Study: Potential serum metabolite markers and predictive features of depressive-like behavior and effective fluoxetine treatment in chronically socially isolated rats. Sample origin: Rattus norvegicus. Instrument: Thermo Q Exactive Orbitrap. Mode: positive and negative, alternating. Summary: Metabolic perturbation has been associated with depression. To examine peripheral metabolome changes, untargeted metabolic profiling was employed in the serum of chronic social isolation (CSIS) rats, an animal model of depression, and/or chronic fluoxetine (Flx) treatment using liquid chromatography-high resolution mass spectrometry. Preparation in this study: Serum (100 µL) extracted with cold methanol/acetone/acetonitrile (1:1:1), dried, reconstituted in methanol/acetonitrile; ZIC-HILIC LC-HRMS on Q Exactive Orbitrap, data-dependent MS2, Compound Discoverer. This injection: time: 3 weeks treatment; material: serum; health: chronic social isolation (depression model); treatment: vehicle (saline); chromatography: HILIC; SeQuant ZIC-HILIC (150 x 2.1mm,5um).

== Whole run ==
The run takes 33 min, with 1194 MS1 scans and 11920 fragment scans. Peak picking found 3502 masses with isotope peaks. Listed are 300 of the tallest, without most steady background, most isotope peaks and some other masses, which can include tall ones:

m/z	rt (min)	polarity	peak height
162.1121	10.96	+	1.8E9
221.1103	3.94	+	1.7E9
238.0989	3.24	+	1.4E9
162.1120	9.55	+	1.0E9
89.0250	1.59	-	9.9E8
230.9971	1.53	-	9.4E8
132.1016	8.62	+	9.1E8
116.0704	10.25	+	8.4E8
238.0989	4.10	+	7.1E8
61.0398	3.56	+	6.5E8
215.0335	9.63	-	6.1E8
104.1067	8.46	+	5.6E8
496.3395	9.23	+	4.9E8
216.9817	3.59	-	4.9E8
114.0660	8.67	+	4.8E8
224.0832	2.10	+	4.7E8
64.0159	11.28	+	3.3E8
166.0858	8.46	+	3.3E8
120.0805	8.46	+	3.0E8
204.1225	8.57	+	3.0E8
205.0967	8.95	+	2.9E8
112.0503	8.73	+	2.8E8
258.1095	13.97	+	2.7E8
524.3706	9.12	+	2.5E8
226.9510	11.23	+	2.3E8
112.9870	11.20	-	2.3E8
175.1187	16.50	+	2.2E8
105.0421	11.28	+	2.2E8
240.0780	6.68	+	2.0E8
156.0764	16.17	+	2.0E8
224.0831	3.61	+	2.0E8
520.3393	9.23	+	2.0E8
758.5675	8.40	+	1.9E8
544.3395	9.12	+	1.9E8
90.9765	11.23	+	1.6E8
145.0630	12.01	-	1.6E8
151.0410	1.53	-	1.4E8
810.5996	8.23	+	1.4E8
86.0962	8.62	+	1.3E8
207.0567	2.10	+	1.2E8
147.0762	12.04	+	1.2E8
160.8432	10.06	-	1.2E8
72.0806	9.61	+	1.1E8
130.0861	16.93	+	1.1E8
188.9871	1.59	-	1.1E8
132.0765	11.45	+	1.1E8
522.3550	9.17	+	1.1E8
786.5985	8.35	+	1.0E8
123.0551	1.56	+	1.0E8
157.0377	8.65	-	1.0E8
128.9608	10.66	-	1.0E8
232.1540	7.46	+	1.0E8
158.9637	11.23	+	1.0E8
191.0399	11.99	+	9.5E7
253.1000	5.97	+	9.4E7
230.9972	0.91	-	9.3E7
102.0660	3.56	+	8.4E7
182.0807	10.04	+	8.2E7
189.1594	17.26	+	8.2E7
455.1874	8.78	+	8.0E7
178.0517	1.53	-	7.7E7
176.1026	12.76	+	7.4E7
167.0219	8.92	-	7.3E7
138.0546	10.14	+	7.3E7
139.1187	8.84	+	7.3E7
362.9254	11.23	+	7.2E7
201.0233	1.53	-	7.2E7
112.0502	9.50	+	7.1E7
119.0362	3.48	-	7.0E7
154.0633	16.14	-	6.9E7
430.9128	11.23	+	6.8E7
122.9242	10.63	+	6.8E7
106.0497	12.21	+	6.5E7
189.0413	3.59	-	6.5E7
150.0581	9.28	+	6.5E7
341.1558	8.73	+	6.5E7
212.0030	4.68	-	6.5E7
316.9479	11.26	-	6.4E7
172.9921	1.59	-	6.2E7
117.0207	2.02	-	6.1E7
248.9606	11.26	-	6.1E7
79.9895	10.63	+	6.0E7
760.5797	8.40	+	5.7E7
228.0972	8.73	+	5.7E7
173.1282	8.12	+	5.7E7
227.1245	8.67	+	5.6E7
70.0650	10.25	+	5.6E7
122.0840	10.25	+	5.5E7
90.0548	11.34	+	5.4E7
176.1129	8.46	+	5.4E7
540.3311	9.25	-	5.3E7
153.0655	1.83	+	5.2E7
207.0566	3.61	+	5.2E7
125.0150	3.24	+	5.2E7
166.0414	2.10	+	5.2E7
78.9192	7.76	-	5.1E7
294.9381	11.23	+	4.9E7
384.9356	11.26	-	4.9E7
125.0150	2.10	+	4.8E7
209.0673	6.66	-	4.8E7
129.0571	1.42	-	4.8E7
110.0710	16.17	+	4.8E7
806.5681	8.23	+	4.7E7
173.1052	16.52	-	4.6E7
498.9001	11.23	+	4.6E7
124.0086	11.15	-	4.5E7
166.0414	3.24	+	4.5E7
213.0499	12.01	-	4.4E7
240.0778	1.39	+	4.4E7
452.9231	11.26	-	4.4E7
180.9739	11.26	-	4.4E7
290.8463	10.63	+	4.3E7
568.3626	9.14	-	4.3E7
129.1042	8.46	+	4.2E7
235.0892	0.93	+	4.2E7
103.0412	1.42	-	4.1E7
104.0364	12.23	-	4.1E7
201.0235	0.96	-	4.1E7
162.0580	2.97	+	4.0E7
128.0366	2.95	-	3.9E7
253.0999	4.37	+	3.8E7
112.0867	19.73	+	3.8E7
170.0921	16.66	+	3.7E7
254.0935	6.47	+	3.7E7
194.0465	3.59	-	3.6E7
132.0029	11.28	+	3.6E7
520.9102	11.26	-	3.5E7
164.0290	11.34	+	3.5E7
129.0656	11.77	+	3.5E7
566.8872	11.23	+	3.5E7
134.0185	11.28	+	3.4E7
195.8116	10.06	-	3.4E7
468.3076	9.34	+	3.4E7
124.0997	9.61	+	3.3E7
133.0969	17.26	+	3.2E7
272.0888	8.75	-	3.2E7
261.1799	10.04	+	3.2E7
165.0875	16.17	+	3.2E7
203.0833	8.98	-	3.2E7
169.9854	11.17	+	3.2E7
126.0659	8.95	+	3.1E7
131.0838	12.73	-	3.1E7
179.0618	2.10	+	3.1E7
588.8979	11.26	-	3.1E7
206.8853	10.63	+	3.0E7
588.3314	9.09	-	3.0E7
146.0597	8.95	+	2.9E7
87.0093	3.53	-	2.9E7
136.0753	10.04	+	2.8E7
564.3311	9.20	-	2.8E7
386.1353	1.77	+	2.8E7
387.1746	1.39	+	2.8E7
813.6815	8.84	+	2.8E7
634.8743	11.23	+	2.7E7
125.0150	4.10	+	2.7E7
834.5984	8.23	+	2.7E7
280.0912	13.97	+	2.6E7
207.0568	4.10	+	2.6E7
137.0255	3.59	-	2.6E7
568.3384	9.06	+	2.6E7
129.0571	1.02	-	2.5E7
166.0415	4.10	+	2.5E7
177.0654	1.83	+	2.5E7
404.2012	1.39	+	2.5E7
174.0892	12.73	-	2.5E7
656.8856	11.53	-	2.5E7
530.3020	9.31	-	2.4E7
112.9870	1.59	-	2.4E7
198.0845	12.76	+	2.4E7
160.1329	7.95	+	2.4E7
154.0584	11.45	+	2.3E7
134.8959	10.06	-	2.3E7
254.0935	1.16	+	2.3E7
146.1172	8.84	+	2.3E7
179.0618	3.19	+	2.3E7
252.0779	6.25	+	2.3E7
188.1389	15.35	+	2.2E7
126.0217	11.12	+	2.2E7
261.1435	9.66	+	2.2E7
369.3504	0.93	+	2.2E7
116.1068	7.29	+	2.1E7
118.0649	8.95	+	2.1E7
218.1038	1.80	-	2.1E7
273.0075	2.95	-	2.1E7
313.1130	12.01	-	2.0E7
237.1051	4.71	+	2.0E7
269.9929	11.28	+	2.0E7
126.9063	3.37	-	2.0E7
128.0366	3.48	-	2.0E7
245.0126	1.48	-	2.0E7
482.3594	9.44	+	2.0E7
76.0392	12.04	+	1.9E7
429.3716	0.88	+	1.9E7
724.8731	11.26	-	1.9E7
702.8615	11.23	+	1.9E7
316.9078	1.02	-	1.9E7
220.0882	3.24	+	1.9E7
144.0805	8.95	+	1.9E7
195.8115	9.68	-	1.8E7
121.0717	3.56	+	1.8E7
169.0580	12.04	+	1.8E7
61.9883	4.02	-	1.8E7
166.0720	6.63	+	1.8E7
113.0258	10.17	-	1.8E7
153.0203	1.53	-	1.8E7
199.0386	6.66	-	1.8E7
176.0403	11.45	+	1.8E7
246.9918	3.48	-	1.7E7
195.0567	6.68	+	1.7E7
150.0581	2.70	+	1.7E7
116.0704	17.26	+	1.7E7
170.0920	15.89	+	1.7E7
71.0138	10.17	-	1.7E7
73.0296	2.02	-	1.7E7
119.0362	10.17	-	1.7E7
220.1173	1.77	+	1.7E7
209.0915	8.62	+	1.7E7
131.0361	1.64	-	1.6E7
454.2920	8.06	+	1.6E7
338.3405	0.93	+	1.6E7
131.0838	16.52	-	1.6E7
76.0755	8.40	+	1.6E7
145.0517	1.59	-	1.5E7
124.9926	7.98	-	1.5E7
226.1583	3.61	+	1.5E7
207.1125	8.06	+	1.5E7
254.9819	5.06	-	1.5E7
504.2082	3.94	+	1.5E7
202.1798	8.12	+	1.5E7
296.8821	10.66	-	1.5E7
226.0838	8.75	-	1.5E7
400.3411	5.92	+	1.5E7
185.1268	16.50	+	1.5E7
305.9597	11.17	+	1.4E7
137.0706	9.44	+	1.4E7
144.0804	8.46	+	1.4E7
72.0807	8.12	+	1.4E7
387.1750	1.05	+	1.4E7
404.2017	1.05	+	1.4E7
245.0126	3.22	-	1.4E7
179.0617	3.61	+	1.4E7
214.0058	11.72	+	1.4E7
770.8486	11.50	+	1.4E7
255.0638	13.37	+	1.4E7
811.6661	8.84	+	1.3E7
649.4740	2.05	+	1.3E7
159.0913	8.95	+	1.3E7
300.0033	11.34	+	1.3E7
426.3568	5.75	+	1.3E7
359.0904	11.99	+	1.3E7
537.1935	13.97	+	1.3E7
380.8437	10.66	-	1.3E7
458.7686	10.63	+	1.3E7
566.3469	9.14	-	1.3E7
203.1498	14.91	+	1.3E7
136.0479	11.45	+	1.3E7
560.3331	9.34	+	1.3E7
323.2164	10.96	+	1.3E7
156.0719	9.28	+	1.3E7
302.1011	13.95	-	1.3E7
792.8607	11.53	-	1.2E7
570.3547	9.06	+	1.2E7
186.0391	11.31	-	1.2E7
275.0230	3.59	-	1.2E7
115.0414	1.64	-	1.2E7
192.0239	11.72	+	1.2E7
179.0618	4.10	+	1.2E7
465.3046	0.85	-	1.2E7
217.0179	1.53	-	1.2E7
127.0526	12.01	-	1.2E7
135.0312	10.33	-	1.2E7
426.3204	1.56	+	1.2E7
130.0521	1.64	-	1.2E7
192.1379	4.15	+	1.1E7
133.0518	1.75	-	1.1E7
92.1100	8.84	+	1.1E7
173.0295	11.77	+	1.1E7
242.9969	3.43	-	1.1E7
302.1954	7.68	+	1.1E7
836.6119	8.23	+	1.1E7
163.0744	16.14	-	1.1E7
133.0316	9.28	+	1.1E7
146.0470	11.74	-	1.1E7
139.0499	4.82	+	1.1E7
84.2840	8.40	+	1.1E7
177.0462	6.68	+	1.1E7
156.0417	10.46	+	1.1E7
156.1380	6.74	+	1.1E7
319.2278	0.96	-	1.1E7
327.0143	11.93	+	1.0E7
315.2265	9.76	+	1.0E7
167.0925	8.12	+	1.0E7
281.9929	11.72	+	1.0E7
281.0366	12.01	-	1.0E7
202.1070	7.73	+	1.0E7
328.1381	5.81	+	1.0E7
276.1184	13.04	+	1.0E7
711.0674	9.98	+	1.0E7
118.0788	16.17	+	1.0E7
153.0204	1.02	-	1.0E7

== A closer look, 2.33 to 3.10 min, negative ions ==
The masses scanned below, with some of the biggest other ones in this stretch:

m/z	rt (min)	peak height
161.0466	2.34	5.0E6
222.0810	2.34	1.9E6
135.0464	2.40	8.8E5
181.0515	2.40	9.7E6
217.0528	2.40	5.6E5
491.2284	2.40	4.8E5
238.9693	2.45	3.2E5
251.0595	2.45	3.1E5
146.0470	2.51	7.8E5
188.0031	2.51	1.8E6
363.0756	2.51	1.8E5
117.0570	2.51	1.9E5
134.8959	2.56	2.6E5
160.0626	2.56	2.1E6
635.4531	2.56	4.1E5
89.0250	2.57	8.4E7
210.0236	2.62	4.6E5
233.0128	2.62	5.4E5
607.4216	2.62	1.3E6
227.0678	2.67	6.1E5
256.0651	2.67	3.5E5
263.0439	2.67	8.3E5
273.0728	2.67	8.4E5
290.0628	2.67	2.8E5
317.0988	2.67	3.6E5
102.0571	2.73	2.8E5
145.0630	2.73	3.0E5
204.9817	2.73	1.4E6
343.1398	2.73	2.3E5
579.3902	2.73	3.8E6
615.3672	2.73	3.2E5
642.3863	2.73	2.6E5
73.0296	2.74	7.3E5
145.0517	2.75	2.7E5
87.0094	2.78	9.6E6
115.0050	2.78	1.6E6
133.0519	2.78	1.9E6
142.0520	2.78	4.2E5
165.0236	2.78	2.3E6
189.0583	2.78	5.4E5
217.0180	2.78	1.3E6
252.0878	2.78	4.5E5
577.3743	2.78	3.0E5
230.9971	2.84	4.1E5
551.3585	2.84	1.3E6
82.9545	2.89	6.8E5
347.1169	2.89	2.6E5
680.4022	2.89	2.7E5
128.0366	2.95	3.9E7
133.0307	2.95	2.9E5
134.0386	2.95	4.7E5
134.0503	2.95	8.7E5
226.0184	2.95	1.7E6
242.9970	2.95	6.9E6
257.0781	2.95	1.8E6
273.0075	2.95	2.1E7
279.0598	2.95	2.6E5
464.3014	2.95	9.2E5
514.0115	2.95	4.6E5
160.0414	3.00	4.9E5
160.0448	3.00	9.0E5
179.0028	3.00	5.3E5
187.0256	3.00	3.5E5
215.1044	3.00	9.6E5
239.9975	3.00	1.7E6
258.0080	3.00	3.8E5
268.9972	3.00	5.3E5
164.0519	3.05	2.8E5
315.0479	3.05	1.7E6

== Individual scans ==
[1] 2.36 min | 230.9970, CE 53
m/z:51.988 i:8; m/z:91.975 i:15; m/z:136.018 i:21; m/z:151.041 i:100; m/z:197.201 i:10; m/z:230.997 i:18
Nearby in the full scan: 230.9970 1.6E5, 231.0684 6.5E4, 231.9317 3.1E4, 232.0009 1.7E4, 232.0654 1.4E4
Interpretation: Likely formula C8H8O6S ([M-H]-, ion C8H7O6S-). This scan alone may not settle the call.
Peaks: m/z 136.018 C7H4O3-• | m/z 151.041 C8H7O3- | m/z 230.997 C8H7O6S- (precursor)

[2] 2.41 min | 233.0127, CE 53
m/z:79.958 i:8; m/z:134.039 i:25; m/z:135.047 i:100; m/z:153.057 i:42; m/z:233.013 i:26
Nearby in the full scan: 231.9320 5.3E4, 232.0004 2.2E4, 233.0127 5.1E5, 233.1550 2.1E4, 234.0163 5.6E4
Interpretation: Likely formula C8H10O6S ([M-H]-, ion C8H9O6S-).

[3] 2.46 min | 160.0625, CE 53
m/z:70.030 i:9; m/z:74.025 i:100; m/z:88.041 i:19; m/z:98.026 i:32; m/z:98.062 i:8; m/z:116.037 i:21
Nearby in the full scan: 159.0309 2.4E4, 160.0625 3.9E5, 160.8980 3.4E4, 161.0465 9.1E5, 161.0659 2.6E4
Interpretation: No formula scored well. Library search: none.

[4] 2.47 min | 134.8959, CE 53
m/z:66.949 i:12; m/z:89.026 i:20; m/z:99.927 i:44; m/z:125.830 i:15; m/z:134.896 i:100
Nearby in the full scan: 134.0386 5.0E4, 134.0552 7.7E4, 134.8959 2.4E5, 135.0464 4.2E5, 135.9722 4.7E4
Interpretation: Reads as inorganic or metal-containing ion. The spectrum may be mixed.

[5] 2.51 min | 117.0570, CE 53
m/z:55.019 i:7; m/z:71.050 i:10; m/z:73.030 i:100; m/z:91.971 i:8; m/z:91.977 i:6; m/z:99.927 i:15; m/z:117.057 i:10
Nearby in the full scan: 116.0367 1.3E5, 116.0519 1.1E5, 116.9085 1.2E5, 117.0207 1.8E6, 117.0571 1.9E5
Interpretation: No formula scored well. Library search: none. The spectrum may be mixed.

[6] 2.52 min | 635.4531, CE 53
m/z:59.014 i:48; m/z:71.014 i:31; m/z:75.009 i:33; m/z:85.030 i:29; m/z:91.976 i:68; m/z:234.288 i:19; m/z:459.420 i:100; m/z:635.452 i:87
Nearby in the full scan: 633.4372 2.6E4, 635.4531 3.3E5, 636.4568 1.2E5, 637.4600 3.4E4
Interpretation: Likely formula C37H64O8 ([M-H]-, ion C37H63O8-).
Peaks: m/z 59.014 C2H3O2- | m/z 71.014 C3H3O2- | m/z 75.009 C2H3O3- | m/z 85.030 C4H5O2- | m/z 635.452 C37H63O8- (precursor)
Possible structures for C37H64O8 [M-H]- (probability): CCCCCCCCCCCCCCCCCCCCCCCCCc1cc(O)cc(OC2OC(C(=O)O)C(O)C(O)C2O)c1 (in silico), p=0.22 | other, p=0.78

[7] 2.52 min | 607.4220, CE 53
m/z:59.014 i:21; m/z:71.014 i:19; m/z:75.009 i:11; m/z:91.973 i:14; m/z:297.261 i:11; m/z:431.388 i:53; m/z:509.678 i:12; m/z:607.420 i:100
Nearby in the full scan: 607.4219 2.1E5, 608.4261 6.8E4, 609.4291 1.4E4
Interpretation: Tentative composition C35H59O8-. This scan alone may not settle the call.

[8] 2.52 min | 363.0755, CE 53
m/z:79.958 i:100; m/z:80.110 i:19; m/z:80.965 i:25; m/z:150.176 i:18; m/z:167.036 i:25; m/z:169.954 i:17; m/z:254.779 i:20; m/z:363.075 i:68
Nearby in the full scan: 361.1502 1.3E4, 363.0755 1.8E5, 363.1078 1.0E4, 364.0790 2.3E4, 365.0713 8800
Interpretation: Reads as inorganic or metal-containing ion.

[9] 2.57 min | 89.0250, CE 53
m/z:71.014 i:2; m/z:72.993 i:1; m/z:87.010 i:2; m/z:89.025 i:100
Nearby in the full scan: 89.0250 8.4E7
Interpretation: Likely formula C3H6O3 ([M-H]-, ion C3H5O3-).
Peaks: m/z 71.014 C3H3O2- | m/z 72.993 C2HO3- | m/z 89.025 C3H5O3- (precursor)
Possible structures for C3H6O3 [M-H]- (probability): Lactic acid, CC(O)C(=O)O, p=0.12 | 1,1-dihydroxypropan-2-one, CC(=O)C(O)O, p=0.08 | Dihydroxyacetone, O=C(CO)CO, p=0.06 | prop-2-ene-1,1,2-triol, C=C(O)C(O)O, p=0.05 | 3,3-dihydroxypropanal, O=CCC(O)O, p=0.04 | other, p=0.65

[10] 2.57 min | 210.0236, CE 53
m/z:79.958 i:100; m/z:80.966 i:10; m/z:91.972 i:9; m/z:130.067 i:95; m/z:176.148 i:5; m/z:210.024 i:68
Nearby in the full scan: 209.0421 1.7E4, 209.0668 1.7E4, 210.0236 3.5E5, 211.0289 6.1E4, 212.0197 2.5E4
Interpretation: Likely formula C9H9NO3S ([M-H]-, ion C9H8NO3S-).
Peaks: m/z 80.966 HO3S- | m/z 130.067 C9H8N- | m/z 210.024 C9H8NO3S- (precursor)
Possible structures for C9H9NO3S [M-H]- (probability): 5-methyl-1H-indole-3-sulfonic acid, Cc1ccc2[nH]cc(S(=O)(=O)O)c2c1, p=0.16 | 2-methyl-1H-indole-3-sulfonic acid, Cc1[nH]c2ccccc2c1S(=O)(=O)O, p=0.03 | other, p=0.81

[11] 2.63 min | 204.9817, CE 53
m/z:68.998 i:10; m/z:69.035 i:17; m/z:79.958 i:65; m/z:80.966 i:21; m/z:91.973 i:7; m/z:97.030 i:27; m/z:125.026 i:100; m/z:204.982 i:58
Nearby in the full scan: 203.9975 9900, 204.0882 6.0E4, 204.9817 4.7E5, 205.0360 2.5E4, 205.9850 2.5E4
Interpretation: Tentative composition C6H5O6S-.
Peaks: m/z 68.998 C3HO2- | m/z 69.035 C4H5O- | m/z 80.966 HO3S- | m/z 97.030 C5H5O2- | m/z 125.026 C6H5O3- | m/z 204.982 C6H5O6S- (precursor)

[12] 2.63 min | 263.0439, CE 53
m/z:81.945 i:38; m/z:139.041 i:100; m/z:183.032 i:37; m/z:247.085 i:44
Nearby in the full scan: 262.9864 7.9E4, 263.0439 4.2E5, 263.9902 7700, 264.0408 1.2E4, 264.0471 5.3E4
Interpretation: Tentative composition C9H12ClN2O5-. This ion alone may not settle the call.

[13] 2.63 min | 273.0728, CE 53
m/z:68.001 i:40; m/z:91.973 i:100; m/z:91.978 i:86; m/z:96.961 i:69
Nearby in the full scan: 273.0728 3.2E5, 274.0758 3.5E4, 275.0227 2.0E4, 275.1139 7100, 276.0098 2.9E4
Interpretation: Appears at about the same time as scan 12, and the two masses fit one molecule, C9H12N2O5, as [M+Cl]- there and [M+HCOO]- here. That would make the ion C10H13N2O7-.

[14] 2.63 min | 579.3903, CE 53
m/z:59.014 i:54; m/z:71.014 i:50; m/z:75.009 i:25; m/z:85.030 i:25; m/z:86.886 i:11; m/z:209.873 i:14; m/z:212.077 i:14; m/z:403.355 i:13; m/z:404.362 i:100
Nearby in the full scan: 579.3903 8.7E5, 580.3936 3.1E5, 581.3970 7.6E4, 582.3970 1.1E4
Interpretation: Tentative composition C33H55O8-.
Peaks: m/z 59.014 C2H3O2- | m/z 71.014 C3H3O2- | m/z 75.009 C2H3O3- | m/z 85.030 C4H5O2-
Possible structures for C33H56O8 [M-H]- (probability): CCCCCCCCCCCCCCCCCCCCCc1cc(O)cc(OC2OC(C(=O)O)C(O)C(O)C2O)c1 (in silico), p=0.13 | other, p=0.87

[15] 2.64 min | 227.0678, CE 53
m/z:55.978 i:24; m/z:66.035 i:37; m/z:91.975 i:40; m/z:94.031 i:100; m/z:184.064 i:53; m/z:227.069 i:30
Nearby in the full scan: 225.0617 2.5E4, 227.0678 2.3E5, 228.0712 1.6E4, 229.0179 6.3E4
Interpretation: Elutes with scan 12, and the two masses fit one molecule, C9H12N2O5, as [M+Cl]- there and [M-H]- here. So this ion is probably C9H11N2O5-.
Peaks: m/z 66.035 C4H4N- | m/z 94.031 C5H4NO- | m/z 227.069 C9H11N2O5- (precursor)
Possible structures for C9H12N2O5 [M-H]- (probability): deoxyuridine, O=c1ccn(C2CC(O)C(CO)O2)c(=O)[nH]1, p=0.11 | O=c1ccn(C2COC(CO)C2O)c(=O)[nH]1, p=0.03 | other, p=0.86

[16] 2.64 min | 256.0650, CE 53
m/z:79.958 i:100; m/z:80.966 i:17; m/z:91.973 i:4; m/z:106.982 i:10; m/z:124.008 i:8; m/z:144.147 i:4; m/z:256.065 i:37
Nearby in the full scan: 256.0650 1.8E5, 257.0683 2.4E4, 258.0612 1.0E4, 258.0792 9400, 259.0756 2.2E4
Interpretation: Likely calcium adduct ion: CaC13H14NO2-.

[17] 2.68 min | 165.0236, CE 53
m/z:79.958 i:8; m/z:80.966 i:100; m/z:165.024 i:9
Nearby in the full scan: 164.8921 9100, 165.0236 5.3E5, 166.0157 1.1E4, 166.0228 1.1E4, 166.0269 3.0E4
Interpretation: Reads as inorganic or metal-containing ion.

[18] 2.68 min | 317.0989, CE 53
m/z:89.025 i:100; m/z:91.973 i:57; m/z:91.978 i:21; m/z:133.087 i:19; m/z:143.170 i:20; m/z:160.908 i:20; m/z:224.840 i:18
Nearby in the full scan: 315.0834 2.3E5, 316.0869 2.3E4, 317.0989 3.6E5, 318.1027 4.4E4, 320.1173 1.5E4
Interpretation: Formula candidates: C13H21N2O3S2- 0.39. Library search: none.

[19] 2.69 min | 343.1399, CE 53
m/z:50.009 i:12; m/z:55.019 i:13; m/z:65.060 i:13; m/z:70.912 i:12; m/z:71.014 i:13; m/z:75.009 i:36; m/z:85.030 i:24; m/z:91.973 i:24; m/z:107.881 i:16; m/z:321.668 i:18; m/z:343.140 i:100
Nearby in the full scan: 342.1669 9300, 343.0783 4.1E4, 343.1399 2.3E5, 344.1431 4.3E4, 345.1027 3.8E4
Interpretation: Tentative composition C16H23O8-. This scan alone may not settle the call.

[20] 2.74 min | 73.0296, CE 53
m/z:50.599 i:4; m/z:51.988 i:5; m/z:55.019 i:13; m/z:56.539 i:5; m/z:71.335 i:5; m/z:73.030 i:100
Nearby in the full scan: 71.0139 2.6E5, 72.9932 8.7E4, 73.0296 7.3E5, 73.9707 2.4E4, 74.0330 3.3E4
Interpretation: Tentative composition C3H5O2-. This scan alone may not settle the call.

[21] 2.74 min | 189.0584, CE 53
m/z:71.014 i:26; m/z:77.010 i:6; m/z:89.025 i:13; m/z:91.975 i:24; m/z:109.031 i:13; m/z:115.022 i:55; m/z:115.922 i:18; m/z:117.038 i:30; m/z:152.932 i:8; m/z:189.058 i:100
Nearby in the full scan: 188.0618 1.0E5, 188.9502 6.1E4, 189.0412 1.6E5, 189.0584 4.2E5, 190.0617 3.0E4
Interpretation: No formula scored well. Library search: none.

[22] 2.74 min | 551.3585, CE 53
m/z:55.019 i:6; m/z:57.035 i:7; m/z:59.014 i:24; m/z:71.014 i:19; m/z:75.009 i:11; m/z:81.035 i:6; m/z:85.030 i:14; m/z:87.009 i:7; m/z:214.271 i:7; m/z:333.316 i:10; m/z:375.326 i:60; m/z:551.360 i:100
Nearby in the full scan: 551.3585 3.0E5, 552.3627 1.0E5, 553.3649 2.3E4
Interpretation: Ion formula C31H51O8-; adduct and structure open.
Peaks: m/z 55.019 C3H3O- | m/z 57.035 C3H5O- | m/z 59.014 C2H3O2- | m/z 71.014 C3H3O2- | m/z 75.009 C2H3O3- | m/z 81.035 C5H5O- | m/z 85.030 C4H5O2- | m/z 87.009 C3H3O3- | m/z 551.360 C31H51O8- (precursor)

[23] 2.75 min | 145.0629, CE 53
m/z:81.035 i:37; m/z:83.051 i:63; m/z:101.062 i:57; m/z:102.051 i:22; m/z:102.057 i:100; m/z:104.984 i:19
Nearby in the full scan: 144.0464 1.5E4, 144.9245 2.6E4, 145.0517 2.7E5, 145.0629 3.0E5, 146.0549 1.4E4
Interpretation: Neutral losses: HNCO to 102.057. No formula scored well. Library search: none. The spectrum may be mixed.

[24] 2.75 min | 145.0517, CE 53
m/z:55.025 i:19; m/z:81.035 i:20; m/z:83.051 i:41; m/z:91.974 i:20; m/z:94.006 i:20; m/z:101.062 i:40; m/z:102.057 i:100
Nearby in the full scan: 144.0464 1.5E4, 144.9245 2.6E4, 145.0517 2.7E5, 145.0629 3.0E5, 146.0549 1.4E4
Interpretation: Neutral losses: CO2 to 101.062. No formula scored well. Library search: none. The spectrum may be mixed.

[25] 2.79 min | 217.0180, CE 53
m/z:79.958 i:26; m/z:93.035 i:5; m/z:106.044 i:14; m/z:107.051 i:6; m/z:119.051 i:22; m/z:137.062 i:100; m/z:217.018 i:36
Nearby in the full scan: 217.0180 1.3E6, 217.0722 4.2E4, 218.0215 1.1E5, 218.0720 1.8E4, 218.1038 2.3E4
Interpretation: Likely formula C8H10O5S ([M-H]-, ion C8H9O5S-). Class: Organic sulfuric acids and derivatives.
Peaks: m/z 93.035 C6H5O- | m/z 106.044 C7H6O-• | m/z 107.051 C7H7O- | m/z 119.051 C8H7O- | m/z 137.062 C8H9O2- | m/z 217.018 C8H9O5S- (precursor)
Possible structures for C8H10O5S [M-H]- (probability): Tyrosol 4-sulfate, O=S(=O)(O)Oc1ccc(CCO)cc1, p=0.44 | other, p=0.56

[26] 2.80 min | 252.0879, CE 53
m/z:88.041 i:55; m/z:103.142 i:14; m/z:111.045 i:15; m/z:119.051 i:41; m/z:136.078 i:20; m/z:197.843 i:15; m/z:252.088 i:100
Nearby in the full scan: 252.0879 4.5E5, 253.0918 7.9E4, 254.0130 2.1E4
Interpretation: Likely formula C12H15NO5 ([M-H]-, ion C12H14NO5-). Class: Carboxylic acids and derivatives.
Peaks: m/z 88.041 C3H6NO2- | m/z 111.045 C6H7O2- | m/z 119.051 C8H7O- | m/z 136.078 C8H10NO- | m/z 252.088 C12H14NO5- (precursor)
Possible structures for C12H15NO5 [M-H]- (probability): COCC(=O)NC(Cc1ccc(O)cc1)C(=O)O, p=0.06 | N-Lactoyl-tyrosine (N-Lac-Tyr), CC(O)C(=O)NC(Cc1ccc(O)cc1)C(=O)O, p=0.05 | other, p=0.89

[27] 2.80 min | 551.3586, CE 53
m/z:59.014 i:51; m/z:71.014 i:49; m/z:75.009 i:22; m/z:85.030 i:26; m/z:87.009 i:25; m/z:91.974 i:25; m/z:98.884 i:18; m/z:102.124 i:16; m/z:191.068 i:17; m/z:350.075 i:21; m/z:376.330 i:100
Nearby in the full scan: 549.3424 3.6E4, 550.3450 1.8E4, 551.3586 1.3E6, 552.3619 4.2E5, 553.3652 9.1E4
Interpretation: Tentative composition C31H51O8-. This scan alone may not settle the call.

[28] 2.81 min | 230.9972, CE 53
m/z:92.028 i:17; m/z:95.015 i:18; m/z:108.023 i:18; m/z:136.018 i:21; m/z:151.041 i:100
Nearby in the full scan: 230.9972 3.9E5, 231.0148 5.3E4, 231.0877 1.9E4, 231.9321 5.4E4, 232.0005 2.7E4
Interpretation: Likely formula C8H8O6S ([M-H]-, ion C8H7O6S-). This scan alone may not settle the call.
Peaks: m/z 92.028 C6H4O-• | m/z 151.041 C8H7O3-

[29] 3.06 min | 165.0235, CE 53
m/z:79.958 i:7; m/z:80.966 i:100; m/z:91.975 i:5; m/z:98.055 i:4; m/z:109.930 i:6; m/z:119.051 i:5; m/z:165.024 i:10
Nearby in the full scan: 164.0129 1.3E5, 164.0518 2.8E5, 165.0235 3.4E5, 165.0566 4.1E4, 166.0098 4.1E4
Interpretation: Likely formula C5H10O4S ([M-H]-, ion C5H9O4S-).
Peaks: m/z 80.966 HO3S- | m/z 165.024 C5H9O4S- (precursor)

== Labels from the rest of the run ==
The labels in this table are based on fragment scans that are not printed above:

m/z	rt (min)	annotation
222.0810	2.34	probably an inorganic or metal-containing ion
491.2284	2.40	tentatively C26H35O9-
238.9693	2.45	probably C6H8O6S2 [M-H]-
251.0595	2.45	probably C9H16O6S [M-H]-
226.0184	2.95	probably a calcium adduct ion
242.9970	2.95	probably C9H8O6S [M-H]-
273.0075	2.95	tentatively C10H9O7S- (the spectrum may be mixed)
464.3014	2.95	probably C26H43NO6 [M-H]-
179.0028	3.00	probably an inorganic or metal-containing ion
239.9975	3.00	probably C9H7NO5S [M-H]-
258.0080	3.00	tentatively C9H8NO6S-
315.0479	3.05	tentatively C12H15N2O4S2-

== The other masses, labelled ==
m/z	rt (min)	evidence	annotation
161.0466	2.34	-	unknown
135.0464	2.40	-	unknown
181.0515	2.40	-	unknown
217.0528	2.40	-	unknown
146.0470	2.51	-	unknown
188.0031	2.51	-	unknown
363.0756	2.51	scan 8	probably an inorganic or metal-containing ion
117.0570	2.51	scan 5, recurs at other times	unknown (perhaps background, or a peak's tail)
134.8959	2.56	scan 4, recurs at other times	probably an inorganic or metal-containing ion (perhaps background, or a peak's tail)
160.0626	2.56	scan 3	unknown
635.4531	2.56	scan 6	probably C37H64O8 [M-H]-
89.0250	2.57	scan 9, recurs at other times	probably C3H6O3 [M-H]- (perhaps background, or a peak's tail)
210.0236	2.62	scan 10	probably C9H9NO3S [M-H]-
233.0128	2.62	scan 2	probably C8H10O6S [M-H]-
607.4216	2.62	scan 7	tentatively C35H59O8-
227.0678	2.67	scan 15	probably C9H12N2O5 [M-H]-
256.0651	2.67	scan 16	probably a calcium adduct ion
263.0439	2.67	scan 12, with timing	probably [M+Cl]- of the molecule that gives 227.0678 (C9H12N2O5)
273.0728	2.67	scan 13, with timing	probably [M+HCOO]- of the molecule that gives 227.0678 (C9H12N2O5)
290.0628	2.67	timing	probably [M+NO3]- of the molecule that gives 227.0678 (C9H12N2O5)
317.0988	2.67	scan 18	unknown
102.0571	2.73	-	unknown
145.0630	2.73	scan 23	unknown
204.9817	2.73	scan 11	tentatively C6H5O6S-
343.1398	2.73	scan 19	tentatively C16H23O8-
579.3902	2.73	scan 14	tentatively C33H55O8-, which with 615.3672 and 642.3863 fits [M-H]- of C33H56O8
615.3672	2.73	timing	probably [M+Cl]- of the molecule that gives 579.3902 (tentatively C33H56O8)
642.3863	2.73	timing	probably [M+NO3]- of the molecule that gives 579.3902 (tentatively C33H56O8)
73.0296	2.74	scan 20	tentatively C3H5O2-
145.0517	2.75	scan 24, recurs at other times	unknown (perhaps background, or a peak's tail)
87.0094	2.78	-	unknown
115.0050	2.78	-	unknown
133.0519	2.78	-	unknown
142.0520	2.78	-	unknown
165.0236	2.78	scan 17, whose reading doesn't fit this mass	unknown
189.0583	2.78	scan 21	unknown
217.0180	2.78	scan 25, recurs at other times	probably C8H10O5S [M-H]- (perhaps background, or a peak's tail)
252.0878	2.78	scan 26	probably C12H15NO5 [M-H]-
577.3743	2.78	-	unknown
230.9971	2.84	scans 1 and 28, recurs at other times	probably C8H8O6S [M-H]- (perhaps background, or a peak's tail)
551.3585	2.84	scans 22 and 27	C31H51O8-
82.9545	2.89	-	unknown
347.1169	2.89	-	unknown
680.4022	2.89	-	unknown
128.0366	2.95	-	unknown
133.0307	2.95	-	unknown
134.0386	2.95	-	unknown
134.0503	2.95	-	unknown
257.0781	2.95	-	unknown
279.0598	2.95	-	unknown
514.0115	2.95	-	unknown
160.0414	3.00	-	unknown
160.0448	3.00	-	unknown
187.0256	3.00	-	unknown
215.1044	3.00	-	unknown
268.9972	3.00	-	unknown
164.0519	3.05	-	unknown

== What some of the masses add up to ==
- At 2.67 min, 4 masses probably come from one molecule, C9H12N2O5: 227.0678 [M-H]-, 273.0728 [M+HCOO]-, 263.0439 [M+Cl]- and 290.0628 [M+NO3]-.
- At 2.73 min, 3 masses probably come from one molecule, C33H56O8: 579.3902 [M-H]-, 615.3672 [M+Cl]- and 642.3863 [M+NO3]-.